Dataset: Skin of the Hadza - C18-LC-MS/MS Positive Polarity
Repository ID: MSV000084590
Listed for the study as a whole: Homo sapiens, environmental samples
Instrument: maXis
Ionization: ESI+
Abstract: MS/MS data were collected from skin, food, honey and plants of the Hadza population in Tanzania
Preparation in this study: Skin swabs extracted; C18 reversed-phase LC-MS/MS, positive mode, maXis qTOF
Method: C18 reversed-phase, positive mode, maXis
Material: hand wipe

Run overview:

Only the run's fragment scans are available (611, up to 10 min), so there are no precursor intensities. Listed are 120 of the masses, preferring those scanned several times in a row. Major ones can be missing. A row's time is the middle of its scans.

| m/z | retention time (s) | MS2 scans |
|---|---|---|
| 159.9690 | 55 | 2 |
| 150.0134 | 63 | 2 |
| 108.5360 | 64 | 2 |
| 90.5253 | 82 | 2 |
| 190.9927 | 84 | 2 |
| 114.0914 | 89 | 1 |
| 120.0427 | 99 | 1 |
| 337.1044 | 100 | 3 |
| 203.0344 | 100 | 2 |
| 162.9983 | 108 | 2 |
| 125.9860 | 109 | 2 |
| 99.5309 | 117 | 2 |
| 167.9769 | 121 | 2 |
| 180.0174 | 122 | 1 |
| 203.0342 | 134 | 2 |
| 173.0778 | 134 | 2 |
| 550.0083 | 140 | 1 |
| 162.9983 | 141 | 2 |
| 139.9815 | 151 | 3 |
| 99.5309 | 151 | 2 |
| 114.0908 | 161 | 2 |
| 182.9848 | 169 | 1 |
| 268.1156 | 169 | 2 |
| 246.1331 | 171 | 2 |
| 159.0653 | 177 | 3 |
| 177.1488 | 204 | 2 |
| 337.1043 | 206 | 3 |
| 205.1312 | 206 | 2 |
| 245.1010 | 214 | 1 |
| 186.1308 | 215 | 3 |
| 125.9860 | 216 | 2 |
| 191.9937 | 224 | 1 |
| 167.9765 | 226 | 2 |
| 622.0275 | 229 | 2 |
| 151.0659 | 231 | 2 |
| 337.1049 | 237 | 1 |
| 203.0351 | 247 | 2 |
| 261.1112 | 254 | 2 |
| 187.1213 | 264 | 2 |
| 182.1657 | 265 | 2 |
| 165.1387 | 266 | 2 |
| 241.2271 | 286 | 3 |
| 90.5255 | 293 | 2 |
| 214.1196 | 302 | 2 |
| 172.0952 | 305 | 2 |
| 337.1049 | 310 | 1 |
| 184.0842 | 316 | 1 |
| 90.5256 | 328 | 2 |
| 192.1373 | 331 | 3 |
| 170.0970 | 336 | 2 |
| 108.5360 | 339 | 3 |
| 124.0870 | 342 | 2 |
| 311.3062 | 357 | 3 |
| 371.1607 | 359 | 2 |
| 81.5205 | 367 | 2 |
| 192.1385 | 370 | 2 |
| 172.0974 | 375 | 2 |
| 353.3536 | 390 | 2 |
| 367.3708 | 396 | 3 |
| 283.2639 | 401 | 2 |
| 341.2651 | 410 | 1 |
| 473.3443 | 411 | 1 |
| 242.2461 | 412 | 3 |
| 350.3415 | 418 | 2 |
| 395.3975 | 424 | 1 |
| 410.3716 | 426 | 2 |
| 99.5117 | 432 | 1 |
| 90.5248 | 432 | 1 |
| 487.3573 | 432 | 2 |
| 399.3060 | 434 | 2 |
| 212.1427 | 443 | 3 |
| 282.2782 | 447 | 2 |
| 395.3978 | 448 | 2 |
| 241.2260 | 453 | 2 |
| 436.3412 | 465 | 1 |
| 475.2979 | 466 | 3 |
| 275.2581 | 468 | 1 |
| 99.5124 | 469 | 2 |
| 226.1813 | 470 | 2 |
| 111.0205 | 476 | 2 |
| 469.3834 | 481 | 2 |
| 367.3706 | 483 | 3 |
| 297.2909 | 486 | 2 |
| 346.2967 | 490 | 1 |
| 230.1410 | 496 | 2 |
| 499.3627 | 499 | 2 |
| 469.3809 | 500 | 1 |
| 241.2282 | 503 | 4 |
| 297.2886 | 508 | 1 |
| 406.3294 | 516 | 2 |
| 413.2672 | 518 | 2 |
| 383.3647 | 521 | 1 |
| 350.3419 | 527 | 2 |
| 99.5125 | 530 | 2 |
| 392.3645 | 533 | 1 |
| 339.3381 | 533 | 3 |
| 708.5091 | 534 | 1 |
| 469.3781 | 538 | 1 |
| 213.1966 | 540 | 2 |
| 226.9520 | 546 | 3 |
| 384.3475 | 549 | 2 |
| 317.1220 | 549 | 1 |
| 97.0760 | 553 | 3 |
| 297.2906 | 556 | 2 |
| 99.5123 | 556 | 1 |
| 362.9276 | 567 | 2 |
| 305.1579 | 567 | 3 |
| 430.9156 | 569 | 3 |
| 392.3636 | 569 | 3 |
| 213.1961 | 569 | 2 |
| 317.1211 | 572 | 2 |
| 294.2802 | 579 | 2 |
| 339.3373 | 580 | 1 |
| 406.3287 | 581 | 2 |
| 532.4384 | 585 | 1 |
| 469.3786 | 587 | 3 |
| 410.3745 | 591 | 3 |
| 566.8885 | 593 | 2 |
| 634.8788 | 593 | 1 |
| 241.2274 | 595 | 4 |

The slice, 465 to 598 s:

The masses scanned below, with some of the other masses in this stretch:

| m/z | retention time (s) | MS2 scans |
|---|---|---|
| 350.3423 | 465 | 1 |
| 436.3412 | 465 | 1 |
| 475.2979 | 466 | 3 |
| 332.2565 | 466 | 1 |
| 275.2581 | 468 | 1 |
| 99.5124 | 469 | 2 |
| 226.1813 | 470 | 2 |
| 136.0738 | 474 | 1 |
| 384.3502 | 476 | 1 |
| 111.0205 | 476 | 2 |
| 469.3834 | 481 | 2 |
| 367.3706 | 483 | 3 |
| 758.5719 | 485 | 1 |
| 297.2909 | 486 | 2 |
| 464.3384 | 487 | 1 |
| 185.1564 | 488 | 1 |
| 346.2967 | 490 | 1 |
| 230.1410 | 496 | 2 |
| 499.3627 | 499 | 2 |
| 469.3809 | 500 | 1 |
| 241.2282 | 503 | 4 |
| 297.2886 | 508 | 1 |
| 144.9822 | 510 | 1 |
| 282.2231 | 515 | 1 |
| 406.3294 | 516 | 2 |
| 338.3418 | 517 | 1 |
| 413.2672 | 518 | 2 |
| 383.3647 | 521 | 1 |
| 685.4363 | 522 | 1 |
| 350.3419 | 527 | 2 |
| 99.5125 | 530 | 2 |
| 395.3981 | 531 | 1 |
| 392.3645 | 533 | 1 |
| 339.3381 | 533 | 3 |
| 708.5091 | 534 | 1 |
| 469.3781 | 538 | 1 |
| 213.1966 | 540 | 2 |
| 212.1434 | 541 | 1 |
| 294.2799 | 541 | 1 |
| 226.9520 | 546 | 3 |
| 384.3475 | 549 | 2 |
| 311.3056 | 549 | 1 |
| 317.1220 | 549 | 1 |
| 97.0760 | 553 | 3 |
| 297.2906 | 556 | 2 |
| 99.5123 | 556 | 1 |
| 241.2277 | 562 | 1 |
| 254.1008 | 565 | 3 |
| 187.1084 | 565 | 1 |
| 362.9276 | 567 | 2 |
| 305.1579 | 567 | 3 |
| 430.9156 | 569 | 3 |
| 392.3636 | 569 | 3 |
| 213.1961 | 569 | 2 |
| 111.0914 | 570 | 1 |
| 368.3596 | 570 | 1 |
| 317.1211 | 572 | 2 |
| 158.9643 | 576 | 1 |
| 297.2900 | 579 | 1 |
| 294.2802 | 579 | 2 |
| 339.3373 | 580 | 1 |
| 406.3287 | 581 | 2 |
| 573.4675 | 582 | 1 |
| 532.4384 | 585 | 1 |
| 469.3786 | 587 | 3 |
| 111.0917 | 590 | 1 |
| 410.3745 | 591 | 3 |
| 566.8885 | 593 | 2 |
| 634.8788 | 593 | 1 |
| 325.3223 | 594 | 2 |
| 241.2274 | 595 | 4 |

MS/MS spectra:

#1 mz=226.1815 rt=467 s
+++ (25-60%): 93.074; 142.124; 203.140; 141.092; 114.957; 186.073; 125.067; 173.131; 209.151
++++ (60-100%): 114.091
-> Ion C13H24NO2+, likely [M+H]+ of C13H23NO2; structure open.

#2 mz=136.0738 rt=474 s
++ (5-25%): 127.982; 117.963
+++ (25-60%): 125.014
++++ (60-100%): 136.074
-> Ion formula probably C6H11NNaO+. This ion alone may not settle the call.

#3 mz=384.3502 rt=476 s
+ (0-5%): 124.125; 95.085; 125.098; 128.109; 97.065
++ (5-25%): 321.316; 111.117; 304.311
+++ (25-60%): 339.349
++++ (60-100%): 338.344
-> Ion formula probably C23H46NO3+.
Peak formulas, by exact mass: 338.344 C22H44NO+ (loss of CH2O2) | 321.316 C22H41O+ (loss of CH5NO2) | 111.117 C8H15+ | 97.065 C6H9O+ | 95.085 C7H11+

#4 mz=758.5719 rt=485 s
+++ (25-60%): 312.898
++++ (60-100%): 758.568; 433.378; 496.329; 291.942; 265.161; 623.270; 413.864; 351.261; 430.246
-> Tentatively the lipid PC 34:2 (C42H80NO8P, [M+H]+).

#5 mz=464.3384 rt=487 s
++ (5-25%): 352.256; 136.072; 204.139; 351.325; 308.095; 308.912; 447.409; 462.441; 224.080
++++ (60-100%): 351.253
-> Unassigned.

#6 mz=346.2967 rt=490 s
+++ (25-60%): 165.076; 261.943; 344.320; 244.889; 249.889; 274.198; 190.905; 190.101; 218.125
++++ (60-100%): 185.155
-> Ion formula probably C19H40NO4+. Some main peaks are unassigned, so the spectrum may be mixed.

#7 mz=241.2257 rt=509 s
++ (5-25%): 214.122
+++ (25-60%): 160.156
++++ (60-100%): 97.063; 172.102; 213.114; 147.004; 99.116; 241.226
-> Low-mass fragments fit 99.116 C7H15+.

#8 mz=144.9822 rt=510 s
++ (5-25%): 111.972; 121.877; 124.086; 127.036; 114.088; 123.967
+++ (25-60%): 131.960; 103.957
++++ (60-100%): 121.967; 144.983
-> Likely inorganic or metal-containing ion.

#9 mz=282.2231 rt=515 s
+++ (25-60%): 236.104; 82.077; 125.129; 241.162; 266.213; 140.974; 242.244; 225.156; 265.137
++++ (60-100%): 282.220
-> Not annotated.

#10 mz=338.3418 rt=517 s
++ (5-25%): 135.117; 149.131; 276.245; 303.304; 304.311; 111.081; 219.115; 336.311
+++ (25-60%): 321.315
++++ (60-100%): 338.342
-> Probably FA 22:1 amide, C22H43NO, as [M+H]+.

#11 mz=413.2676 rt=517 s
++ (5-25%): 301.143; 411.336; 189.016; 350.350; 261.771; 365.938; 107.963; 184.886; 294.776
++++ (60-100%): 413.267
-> Ion formula probably C24H38NaO4+.

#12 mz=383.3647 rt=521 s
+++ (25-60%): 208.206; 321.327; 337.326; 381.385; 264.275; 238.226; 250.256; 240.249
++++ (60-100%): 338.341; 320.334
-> Neutral losses: CH3NO to 338.341. Tentative formulas, best first: C23H47N2O2+ 0.53. Top candidate: [M+H]+ of C23H46N2O2. Under C23H47N2O2+: assigned ions: 338.341 C22H44NO+, 321.327 C21H41N2+, 320.334 C22H42N+, 208.206 C14H26N+.

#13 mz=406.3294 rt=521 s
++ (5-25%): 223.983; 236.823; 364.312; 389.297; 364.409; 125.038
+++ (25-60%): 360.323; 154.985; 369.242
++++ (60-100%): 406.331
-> Ion formula probably C25H44NO3+. This scan alone may not settle the call. Some main peaks are unassigned, so the spectrum may be mixed.

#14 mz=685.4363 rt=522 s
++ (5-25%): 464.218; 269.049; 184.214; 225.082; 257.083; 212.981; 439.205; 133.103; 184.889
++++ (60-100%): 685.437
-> The ion is C42H63NaO4P+. This ion alone may not settle the call.

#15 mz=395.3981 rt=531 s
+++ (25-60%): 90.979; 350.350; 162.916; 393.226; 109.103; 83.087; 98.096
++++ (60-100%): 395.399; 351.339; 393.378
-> Low-mass fragments fit 98.096 C6H12N+.

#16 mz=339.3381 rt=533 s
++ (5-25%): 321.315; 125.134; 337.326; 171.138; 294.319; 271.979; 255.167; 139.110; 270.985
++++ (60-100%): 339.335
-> Low-mass fragments fit 125.134 C9H17+.

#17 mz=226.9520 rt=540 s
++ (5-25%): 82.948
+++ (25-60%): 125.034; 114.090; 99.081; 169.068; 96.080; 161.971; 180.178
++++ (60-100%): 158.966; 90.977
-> Likely salt cluster ion. This scan alone may not settle the call.

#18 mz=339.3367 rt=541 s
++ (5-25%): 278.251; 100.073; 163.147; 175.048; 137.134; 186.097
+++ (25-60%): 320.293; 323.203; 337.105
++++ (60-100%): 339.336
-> Low-mass fragments fit 137.134 C10H17+.

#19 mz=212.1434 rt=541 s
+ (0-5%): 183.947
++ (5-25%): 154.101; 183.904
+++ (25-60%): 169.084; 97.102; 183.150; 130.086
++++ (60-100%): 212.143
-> Ion formula probably C15H18N+. This scan alone may not settle the call.

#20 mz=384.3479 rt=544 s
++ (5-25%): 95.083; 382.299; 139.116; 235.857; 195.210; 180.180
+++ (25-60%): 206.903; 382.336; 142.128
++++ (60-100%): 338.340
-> The ion is C23H46NO3+. Some main peaks are unassigned, so the spectrum may be mixed.

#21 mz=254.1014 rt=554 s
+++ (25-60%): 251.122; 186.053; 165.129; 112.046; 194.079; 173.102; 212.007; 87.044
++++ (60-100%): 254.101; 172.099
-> Neutral losses: C2H4O2 to 194.079. Low-mass fragments fit 87.044 C4H7O2+.

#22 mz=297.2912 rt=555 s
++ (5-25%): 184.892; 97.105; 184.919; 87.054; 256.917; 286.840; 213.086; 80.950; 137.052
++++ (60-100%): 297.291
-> Not annotated.

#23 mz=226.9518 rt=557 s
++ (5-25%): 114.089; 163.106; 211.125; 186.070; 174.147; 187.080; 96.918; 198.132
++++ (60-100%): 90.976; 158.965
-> Likely salt cluster ion. This scan alone may not settle the call.

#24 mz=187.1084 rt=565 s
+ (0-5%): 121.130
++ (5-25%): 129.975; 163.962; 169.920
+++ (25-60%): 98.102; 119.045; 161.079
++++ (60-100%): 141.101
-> Ion formula probably C8H15N2O3+.

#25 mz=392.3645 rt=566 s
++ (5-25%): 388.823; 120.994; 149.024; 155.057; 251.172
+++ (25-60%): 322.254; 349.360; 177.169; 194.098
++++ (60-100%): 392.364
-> Neutral losses: HNCO to 349.360.

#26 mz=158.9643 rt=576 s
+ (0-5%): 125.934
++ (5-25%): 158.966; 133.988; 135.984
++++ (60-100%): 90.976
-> Likely salt cluster ion. This scan alone may not settle the call.

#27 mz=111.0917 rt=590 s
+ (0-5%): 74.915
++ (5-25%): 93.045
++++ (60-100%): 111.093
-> The ion is C6H11N2+. This scan alone may not settle the call.

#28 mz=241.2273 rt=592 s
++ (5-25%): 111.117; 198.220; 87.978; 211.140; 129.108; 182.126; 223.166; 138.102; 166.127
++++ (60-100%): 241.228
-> Neutral losses: HNCO to 198.220. Low-mass fragments fit 111.117 C8H15+.

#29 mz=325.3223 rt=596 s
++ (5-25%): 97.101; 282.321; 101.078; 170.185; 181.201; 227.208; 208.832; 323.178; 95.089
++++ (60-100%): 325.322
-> Low-mass fragments fit 97.101 C7H13+.

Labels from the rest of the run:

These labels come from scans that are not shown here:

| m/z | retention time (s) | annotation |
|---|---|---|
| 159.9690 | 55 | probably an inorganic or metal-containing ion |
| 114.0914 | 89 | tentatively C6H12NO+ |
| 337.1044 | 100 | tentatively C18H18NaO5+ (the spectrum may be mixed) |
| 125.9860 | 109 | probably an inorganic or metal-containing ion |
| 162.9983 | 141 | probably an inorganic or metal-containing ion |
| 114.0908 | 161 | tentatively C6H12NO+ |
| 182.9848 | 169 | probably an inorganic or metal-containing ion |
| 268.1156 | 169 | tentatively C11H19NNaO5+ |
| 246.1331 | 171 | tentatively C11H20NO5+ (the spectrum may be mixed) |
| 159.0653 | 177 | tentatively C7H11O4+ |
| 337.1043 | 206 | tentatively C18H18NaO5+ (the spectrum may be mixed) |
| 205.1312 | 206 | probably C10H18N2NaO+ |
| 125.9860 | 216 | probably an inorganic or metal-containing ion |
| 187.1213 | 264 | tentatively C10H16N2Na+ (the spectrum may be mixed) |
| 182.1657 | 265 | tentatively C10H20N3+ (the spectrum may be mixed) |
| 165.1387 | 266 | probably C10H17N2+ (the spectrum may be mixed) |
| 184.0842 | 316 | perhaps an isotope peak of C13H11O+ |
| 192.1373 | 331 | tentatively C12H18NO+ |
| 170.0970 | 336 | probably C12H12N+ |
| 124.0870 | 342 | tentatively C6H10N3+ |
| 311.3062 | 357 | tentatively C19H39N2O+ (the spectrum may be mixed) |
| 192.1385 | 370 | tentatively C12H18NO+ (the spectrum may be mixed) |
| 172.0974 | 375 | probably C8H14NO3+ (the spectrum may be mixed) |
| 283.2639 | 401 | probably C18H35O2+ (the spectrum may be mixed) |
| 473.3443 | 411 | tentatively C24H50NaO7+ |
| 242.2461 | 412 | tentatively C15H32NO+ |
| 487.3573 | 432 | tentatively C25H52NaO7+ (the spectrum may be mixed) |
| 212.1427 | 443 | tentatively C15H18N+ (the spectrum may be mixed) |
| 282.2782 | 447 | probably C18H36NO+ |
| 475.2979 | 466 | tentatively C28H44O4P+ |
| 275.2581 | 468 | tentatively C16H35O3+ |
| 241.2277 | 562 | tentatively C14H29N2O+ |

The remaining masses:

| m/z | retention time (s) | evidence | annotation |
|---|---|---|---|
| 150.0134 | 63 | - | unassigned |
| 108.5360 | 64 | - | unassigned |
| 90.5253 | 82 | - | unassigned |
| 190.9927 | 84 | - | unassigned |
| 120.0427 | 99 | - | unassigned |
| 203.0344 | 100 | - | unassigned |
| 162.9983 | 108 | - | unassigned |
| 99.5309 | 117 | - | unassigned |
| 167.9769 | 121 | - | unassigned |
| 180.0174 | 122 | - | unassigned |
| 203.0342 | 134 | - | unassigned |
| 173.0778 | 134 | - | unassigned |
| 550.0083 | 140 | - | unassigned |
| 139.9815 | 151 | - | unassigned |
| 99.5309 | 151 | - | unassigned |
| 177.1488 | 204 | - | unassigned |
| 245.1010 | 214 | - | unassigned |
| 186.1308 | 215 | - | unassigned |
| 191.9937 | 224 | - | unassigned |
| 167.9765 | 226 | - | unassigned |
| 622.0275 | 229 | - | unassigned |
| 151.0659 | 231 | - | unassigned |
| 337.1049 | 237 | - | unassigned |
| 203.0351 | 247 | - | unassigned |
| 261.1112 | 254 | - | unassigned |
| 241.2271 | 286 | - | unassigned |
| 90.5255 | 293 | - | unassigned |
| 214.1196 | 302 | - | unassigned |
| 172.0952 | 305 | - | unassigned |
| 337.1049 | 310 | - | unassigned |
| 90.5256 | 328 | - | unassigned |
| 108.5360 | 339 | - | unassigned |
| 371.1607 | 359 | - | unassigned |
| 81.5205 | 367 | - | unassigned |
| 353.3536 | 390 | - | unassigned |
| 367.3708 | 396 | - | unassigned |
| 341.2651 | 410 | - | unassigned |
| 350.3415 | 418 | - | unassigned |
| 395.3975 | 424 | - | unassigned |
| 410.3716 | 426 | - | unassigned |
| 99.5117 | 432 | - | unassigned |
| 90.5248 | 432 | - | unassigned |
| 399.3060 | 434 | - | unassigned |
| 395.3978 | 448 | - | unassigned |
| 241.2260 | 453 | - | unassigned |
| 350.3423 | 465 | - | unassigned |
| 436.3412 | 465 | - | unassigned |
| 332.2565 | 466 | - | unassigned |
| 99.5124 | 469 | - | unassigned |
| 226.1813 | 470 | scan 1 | probably C13H23NO2 [M+H]+ |
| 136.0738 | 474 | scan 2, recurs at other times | tentatively C6H11NNaO+ (perhaps background, or a peak's tail) |
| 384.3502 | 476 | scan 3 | tentatively C23H46NO3+ |
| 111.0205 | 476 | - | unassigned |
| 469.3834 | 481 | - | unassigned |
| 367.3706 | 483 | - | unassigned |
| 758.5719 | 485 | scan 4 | tentatively PC 34:2, C42H80NO8P [M+H]+ |
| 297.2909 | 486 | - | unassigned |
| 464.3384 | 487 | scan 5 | unassigned |
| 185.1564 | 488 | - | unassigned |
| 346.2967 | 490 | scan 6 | tentatively C19H40NO4+ (the spectrum may be mixed) |
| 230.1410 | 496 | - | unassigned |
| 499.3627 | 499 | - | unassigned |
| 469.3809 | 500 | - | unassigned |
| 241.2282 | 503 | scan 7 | unassigned |
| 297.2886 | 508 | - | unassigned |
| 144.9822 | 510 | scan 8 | probably an inorganic or metal-containing ion |
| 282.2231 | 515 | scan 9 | unassigned |
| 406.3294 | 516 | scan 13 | tentatively C25H44NO3+ (the spectrum may be mixed) |
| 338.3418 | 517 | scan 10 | likely FA 22:1 amide, C22H43NO [M+H]+, usually a lab contaminant |
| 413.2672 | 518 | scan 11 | tentatively C24H38NaO4+ |
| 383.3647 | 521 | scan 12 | unassigned |
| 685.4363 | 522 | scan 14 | probably C42H63NaO4P+ |
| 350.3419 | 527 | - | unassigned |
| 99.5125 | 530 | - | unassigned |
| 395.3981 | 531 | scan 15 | unassigned |
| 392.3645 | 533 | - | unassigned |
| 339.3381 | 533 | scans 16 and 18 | unassigned |
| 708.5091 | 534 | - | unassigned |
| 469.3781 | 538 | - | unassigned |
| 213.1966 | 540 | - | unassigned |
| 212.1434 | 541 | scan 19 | tentatively C15H18N+ |
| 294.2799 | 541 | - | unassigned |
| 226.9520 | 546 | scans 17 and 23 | probably a salt cluster ion |
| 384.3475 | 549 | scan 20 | probably C23H46NO3+ (the spectrum may be mixed) |
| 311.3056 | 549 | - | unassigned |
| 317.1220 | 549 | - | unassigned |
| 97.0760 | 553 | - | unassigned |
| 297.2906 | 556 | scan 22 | unassigned |
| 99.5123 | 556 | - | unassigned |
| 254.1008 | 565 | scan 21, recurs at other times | unassigned (perhaps background, or a peak's tail) |
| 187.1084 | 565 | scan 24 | tentatively C8H15N2O3+ |
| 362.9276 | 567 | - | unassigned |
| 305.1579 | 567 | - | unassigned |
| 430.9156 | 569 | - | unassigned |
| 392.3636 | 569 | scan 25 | unassigned |
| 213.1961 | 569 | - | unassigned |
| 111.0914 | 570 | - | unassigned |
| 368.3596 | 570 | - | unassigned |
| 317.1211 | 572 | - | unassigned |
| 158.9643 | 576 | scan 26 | probably a salt cluster ion |
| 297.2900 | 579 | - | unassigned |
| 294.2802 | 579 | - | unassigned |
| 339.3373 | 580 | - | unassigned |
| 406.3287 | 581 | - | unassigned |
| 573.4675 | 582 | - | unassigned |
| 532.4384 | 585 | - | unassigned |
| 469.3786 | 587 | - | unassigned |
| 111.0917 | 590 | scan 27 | probably C6H11N2+ |
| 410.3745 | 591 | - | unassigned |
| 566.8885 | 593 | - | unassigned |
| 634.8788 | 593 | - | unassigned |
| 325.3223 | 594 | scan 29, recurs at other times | unassigned (perhaps background, or a peak's tail) |
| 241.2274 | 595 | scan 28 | unassigned |